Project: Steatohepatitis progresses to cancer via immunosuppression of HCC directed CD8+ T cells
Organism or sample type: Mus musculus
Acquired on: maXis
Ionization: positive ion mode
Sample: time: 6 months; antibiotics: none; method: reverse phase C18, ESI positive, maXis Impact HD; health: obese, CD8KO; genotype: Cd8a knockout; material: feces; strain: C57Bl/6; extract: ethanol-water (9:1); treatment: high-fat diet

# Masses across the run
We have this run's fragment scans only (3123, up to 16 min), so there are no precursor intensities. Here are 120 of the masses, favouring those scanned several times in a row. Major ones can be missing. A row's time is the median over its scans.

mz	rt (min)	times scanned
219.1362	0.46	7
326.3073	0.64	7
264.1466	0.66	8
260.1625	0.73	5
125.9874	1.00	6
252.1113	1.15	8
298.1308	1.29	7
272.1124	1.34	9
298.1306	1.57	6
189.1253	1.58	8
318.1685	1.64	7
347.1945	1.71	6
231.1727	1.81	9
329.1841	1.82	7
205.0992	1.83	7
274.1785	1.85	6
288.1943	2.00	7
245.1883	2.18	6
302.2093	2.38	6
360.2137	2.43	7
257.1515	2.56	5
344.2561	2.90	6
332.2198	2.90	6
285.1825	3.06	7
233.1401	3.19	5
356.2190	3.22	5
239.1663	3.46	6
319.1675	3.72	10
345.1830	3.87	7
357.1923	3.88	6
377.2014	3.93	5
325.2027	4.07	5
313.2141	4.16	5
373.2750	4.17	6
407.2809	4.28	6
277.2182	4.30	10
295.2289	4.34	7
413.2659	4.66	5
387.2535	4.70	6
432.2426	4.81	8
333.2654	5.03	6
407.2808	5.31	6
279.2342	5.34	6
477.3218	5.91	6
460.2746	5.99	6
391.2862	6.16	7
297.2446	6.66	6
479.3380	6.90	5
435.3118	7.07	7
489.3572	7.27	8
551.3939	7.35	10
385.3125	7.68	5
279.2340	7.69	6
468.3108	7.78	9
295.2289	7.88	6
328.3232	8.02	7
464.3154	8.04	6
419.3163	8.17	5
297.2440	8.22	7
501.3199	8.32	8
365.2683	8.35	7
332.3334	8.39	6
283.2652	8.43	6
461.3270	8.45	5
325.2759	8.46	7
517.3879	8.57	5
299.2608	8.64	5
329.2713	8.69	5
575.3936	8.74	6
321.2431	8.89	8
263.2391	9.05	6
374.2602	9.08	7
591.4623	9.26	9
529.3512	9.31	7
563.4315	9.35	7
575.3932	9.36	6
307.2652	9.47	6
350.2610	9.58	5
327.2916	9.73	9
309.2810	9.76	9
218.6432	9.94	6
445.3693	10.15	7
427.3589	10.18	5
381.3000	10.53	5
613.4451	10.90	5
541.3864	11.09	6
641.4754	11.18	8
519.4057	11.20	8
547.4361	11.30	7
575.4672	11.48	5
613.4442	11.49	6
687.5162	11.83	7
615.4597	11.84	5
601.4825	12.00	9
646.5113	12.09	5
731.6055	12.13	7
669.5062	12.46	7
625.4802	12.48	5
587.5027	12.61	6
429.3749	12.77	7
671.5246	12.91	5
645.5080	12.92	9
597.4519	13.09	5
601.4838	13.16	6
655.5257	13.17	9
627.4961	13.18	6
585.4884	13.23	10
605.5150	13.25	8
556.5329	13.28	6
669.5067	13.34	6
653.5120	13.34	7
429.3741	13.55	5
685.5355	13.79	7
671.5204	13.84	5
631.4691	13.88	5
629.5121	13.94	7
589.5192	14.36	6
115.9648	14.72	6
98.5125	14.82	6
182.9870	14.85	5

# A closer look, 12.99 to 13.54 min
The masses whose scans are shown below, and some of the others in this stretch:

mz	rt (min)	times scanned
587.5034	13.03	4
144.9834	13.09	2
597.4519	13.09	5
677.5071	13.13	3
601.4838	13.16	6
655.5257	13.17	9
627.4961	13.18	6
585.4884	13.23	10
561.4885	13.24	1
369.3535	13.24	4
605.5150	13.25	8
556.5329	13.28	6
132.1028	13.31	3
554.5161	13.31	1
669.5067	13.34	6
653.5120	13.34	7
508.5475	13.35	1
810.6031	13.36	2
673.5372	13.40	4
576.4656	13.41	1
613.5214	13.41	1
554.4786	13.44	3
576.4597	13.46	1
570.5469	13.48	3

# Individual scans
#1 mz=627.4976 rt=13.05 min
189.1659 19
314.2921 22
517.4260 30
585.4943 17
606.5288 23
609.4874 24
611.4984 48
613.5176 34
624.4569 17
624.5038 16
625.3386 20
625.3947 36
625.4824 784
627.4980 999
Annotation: Ion formula probably C40H67O5+. A better scan would help confirm this.

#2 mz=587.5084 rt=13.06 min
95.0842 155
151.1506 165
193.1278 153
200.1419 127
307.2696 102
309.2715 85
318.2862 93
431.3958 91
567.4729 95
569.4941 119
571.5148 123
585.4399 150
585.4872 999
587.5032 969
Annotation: Ion formula probably C38H67O4+. A better scan would help confirm this.

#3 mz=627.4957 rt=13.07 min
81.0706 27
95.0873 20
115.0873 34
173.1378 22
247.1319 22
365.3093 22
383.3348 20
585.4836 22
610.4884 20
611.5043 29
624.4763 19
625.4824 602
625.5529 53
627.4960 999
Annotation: Ion formula probably C40H67O5+. A better scan would help confirm this.

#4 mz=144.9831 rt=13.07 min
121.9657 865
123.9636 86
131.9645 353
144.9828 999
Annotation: Ion formula probably C2H7ClO3P+. A better scan would help confirm this. Some main peaks are unassigned, so the spectrum may be mixed.

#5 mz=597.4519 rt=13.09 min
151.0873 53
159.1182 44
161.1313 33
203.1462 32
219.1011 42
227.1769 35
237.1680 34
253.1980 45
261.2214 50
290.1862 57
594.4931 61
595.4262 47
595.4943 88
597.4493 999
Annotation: Ion formula probably C38H61O5+.

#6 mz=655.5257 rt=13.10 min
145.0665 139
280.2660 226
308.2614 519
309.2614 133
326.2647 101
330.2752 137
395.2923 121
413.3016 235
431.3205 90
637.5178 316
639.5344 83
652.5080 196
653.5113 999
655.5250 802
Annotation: The ion is C37H71N2O7+. Likely class: Carboxylic acids and derivatives.
Fragment ions:
  145.0665 C10H9O+
  280.2660 C18H34NO+
  308.2614 C19H34NO2+
  309.2614 C23H33+
  395.2923 C22H39N2O4+
  413.3016 C22H41N2O5+
  637.5178 C37H69N2O6+ (loss of H2O)
  655.5250 precursor

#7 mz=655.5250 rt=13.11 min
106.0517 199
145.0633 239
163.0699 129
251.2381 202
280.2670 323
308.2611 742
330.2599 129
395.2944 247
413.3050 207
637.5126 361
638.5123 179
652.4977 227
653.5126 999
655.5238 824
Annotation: The ion is C37H71N2O7+. Likely class: Carboxylic acids and derivatives.
Fragment ions:
  106.0517 C3H8NO3+
  251.2381 C17H31O+
  280.2670 C18H34NO+
  308.2611 C19H34NO2+
  395.2944 C22H39N2O4+
  413.3050 C22H41N2O5+
  637.5126 C37H69N2O6+ (loss of H2O)
  655.5238 precursor

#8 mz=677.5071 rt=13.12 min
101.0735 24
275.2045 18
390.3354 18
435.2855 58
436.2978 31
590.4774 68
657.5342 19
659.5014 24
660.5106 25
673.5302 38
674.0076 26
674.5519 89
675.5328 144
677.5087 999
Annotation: The ion is C37H70N2NaO7+. This ion alone may not settle the call.

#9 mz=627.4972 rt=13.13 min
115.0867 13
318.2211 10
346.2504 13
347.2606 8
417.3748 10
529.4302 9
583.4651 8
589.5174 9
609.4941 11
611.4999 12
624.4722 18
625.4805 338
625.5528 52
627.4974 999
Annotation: Ion formula probably C40H67O5+. A better scan would help confirm this.

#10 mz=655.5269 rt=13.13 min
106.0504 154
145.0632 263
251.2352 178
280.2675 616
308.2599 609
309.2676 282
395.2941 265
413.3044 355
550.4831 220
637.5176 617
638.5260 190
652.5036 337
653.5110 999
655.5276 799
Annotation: The ion is C37H71N2O7+. Likely class: Carboxylic acids and derivatives.
Fragment ions:
  106.0504 C3H8NO3+
  280.2675 C18H34NO+
  308.2599 C19H34NO2+
  395.2941 C22H39N2O4+
  413.3044 C22H41N2O5+
  550.4831 C34H64NO4+
  637.5176 C37H69N2O6+ (loss of H2O)
  655.5276 precursor

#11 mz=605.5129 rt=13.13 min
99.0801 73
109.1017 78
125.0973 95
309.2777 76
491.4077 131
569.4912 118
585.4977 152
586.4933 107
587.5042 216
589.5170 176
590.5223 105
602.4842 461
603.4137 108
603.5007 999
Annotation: Ion formula probably C38H69O5+. A better scan would help confirm this.

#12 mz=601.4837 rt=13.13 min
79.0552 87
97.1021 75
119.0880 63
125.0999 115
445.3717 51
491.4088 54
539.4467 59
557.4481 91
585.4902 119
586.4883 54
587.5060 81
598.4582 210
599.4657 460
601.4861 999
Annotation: Ion formula probably C38H65O5+. A better scan would help confirm this.

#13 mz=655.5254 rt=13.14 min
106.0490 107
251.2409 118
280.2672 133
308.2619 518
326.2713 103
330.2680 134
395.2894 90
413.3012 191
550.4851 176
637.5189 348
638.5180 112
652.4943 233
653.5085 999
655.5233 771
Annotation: The ion is C37H71N2O7+. Likely class: Carboxylic acids and derivatives.
Fragment ions:
  106.0490 C3H8NO3+
  280.2672 C18H34NO+
  308.2619 C19H34NO2+
  326.2713 C19H36NO3+
  413.3012 C22H41N2O5+
  550.4851 C34H64NO4+
  637.5189 C37H69N2O6+ (loss of H2O)
  655.5233 precursor

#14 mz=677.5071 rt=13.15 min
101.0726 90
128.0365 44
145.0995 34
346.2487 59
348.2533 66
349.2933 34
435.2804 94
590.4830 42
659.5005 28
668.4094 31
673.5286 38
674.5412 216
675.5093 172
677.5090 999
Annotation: The ion is C37H70N2NaO7+. Likely class: Carboxylic acids and derivatives. This ion alone may not settle the call.
Fragment ions:
  101.0726 C4H9N2O+
  128.0365 C5H6NO3+
  349.2933 C26H37+
  659.5005 C37H68N2NaO6+ (loss of H2O)
  677.5090 precursor

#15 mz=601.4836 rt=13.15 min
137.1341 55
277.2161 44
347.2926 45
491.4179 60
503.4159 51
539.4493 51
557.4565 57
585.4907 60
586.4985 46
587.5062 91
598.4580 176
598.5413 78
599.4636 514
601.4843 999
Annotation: Ion formula probably C38H65O5+. A better scan would help confirm this.

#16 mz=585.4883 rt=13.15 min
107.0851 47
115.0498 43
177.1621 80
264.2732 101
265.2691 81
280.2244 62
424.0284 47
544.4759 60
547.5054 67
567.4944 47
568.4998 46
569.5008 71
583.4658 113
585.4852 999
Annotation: Ion formula probably C38H65O4+. A better scan would help confirm this.

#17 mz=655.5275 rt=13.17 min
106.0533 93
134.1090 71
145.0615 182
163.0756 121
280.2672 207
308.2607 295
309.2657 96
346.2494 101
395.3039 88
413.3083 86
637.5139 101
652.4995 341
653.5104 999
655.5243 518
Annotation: C37H71N2O7+; most likely C37H70N2O7 as [M+H]+. No structure assigned.

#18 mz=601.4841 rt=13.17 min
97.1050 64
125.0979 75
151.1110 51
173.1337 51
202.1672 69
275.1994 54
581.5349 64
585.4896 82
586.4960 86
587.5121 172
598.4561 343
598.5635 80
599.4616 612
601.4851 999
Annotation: Ion formula probably C38H65O5+. A better scan would help confirm this.

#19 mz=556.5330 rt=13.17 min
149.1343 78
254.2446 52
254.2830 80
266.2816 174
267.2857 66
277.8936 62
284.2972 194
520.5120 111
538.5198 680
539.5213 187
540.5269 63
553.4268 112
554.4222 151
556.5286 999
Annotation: C34H70NO4+; most likely C34H69NO4 as [M+H]+. No structure assigned. Likely class: Sphingolipids.
Fragment ions:
  149.1343 C11H17+
  284.2972 C18H38NO+
  520.5120 C34H66NO2+ (loss of 2 H2O)
  538.5198 C34H68NO3+ (loss of H2O)
  556.5286 precursor

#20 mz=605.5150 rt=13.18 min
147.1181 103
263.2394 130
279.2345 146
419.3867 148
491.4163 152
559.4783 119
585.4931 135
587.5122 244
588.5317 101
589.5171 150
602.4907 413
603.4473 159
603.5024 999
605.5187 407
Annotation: Ion formula probably C38H69O5+. A better scan would help confirm this.

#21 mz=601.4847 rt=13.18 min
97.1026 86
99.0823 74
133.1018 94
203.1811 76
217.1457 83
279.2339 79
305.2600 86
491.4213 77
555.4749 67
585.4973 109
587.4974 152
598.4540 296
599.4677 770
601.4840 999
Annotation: Ion formula probably C38H65O5+. A better scan would help confirm this.

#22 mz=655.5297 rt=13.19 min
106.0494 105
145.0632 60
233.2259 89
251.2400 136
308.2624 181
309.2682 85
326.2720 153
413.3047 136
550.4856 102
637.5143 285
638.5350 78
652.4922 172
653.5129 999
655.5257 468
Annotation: Ion formula probably C37H71N2O7+.

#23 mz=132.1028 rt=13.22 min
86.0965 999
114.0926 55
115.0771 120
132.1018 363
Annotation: C6H14NO2+; most likely C6H13NO2 as [M+H]+. No structure assigned.
Structure candidates for C6H13NO2 [M+H]+, most likely first:
  Leucine, CC(C)CC(N)C(=O)O: 34%
  Isoleucine, CCC(C)C(N)C(=O)O: 4%
  something else: 62%
Fragment ions:
  86.0965 C5H12N+ (loss of CH2O2)
  114.0926 C6H12NO+ (loss of H2O)
  115.0771 C6H11O2+ (loss of NH3)
  132.1018 precursor

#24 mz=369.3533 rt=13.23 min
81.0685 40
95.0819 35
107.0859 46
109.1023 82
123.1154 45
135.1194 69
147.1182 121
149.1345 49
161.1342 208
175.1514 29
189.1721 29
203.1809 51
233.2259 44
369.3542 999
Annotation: The ion is C27H45+. Likely class: Steroids and steroid derivatives.
Fragment ions:
  107.0859 C8H11+
  109.1023 C8H13+
  147.1182 C11H15+
  149.1345 C11H17+
  161.1342 C12H17+
  203.1809 C15H23+
  233.2259 C17H29+
  369.3542 precursor

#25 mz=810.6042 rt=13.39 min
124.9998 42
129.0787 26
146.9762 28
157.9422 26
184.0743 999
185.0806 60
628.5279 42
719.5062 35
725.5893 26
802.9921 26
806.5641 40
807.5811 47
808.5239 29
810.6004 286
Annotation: C46H85NO8P+; most likely C46H84NO8P as [M+H]+. No structure assigned. Likely class: Glycerophospholipids.
Fragment ions:
  124.9998 C2H6O4P+
  184.0743 C5H15NO4P+
  810.6004 precursor

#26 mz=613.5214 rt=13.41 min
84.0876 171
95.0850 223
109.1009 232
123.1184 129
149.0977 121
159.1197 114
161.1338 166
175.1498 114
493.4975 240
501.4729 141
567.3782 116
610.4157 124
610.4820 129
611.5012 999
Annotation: Ion formula probably C40H69O4+.

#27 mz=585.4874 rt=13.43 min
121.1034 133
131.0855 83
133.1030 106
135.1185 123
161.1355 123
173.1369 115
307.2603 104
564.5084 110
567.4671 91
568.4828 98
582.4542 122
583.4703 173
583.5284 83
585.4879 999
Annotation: Ion formula probably C38H65O4+. A better scan would help confirm this.

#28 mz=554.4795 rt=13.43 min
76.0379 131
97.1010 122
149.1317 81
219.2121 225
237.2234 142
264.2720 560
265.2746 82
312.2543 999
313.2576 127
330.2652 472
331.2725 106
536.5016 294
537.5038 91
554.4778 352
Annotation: Tentatively CC(C)CCCCCCCCCCCC(=O)OC(CCCCCCCCCCC(C)C)CC(=O)NCC(=O)O or a related isomer (C33H63NO5, [M+H]+). Likely class: Carboxylic acids and derivatives.
Structure candidates for C33H63NO5 [M+H]+, most likely first:
  CC(C)CCCCCCCCCCCC(=O)OC(CCCCCCCCCCC(C)C)CC(=O)NCC(=O)O: 15%
  Topostin B-553, CCCCCCCCCCCCCC(CC(=O)NCC(=O)O)OC(=O)CCCCCCCCCCCC(C)C: 10%
  something else: 75%
Fragment ions:
  97.1010 C7H13+
  219.2121 C16H27+
  237.2234 C16H29O+
  264.2720 C18H34N+
  312.2543 C18H34NO3+
  330.2652 C18H36NO4+
  554.4778 precursor

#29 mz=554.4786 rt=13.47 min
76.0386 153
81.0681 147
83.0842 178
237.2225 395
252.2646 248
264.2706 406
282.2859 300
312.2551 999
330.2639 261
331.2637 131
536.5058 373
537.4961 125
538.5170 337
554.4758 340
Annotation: Ion formula probably C33H64NO5+.
Structure candidates for C33H63NO5 [M+H]+, most likely first:
  Topostin B-553, CCCCCCCCCCCCCC(CC(=O)NCC(=O)O)OC(=O)CCCCCCCCCCCC(C)C: 15%
  2-(9-tetradecanoyloxyheptadecanoylamino)acetic acid, CCCCCCCCCCCCCC(=O)OC(CCCCCCCC)CCCCCCCC(=O)NCC(=O)O: 5%
  something else: 80%
Fragment ions:
  76.0386 C2H6NO2+
  237.2225 C16H29O+
  264.2706 C18H34N+
  312.2551 C18H34NO3+
  330.2639 C18H36NO4+
  554.4758 precursor

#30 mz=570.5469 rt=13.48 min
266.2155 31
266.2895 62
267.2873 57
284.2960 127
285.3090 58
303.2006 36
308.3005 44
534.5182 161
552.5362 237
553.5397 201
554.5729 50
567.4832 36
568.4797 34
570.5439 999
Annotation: C35H72NO4+; most likely C35H71NO4 as [M+H]+. No structure assigned.

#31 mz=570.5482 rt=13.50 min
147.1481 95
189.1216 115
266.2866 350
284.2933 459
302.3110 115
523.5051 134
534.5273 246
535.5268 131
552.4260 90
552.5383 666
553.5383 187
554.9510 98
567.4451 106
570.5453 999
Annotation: Ion formula probably C35H72NO4+.

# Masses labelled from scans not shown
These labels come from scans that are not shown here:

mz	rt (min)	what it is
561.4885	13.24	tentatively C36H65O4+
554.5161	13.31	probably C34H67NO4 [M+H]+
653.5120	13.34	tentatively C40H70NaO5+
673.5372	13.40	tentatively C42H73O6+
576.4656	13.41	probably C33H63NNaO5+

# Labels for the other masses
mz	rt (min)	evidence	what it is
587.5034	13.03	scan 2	tentatively C38H67O4+
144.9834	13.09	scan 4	tentatively C2H7ClO3P+ (the spectrum may be mixed)
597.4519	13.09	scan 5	tentatively C38H61O5+
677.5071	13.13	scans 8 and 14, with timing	probably [M+Na]+ of the molecule that gives 655.5257 (C37H70N2O7)
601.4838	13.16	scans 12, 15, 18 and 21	tentatively C38H65O5+
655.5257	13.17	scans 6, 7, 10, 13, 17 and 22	probably C37H70N2O7 [M+H]+
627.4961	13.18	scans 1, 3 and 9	tentatively C40H67O5+
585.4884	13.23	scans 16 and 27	tentatively C38H65O4+
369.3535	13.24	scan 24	C27H45+
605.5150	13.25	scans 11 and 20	tentatively C38H69O5+
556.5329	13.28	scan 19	probably C34H69NO4 [M+H]+
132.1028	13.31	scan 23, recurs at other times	probably C6H13NO2 [M+H]+ (perhaps background, or a peak's tail)
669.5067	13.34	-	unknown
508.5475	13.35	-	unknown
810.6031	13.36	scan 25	probably C46H84NO8P [M+H]+
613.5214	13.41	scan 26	tentatively C40H69O4+
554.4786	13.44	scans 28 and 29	tentatively CC(C)CCCCCCCCCCCC(=O)OC(CCCCCCCCCCC(C)C)CC(=O)NCC(=O)O or an isomer, C33H63NO5 [M+H]+
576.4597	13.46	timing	probably [M+Na]+ of the molecule that gives 554.4786 (C33H63NO5)
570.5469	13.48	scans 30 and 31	probably C35H71NO4 [M+H]+

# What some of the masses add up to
- At 13.17 min, 2 masses probably come from one molecule, C37H70N2O7: 655.5257 [M+H]+ and 677.5071 [M+Na]+.
- At 13.44 min, 2 masses probably come from one molecule, tentatively CC(C)CCCCCCCCCCCC(=O)OC(CCCCCCCCCCC(C)C)CC(=O)NCC(=O)O or an isomer (C33H63NO5): 554.4786 [M+H]+ and 576.4597 [M+Na]+.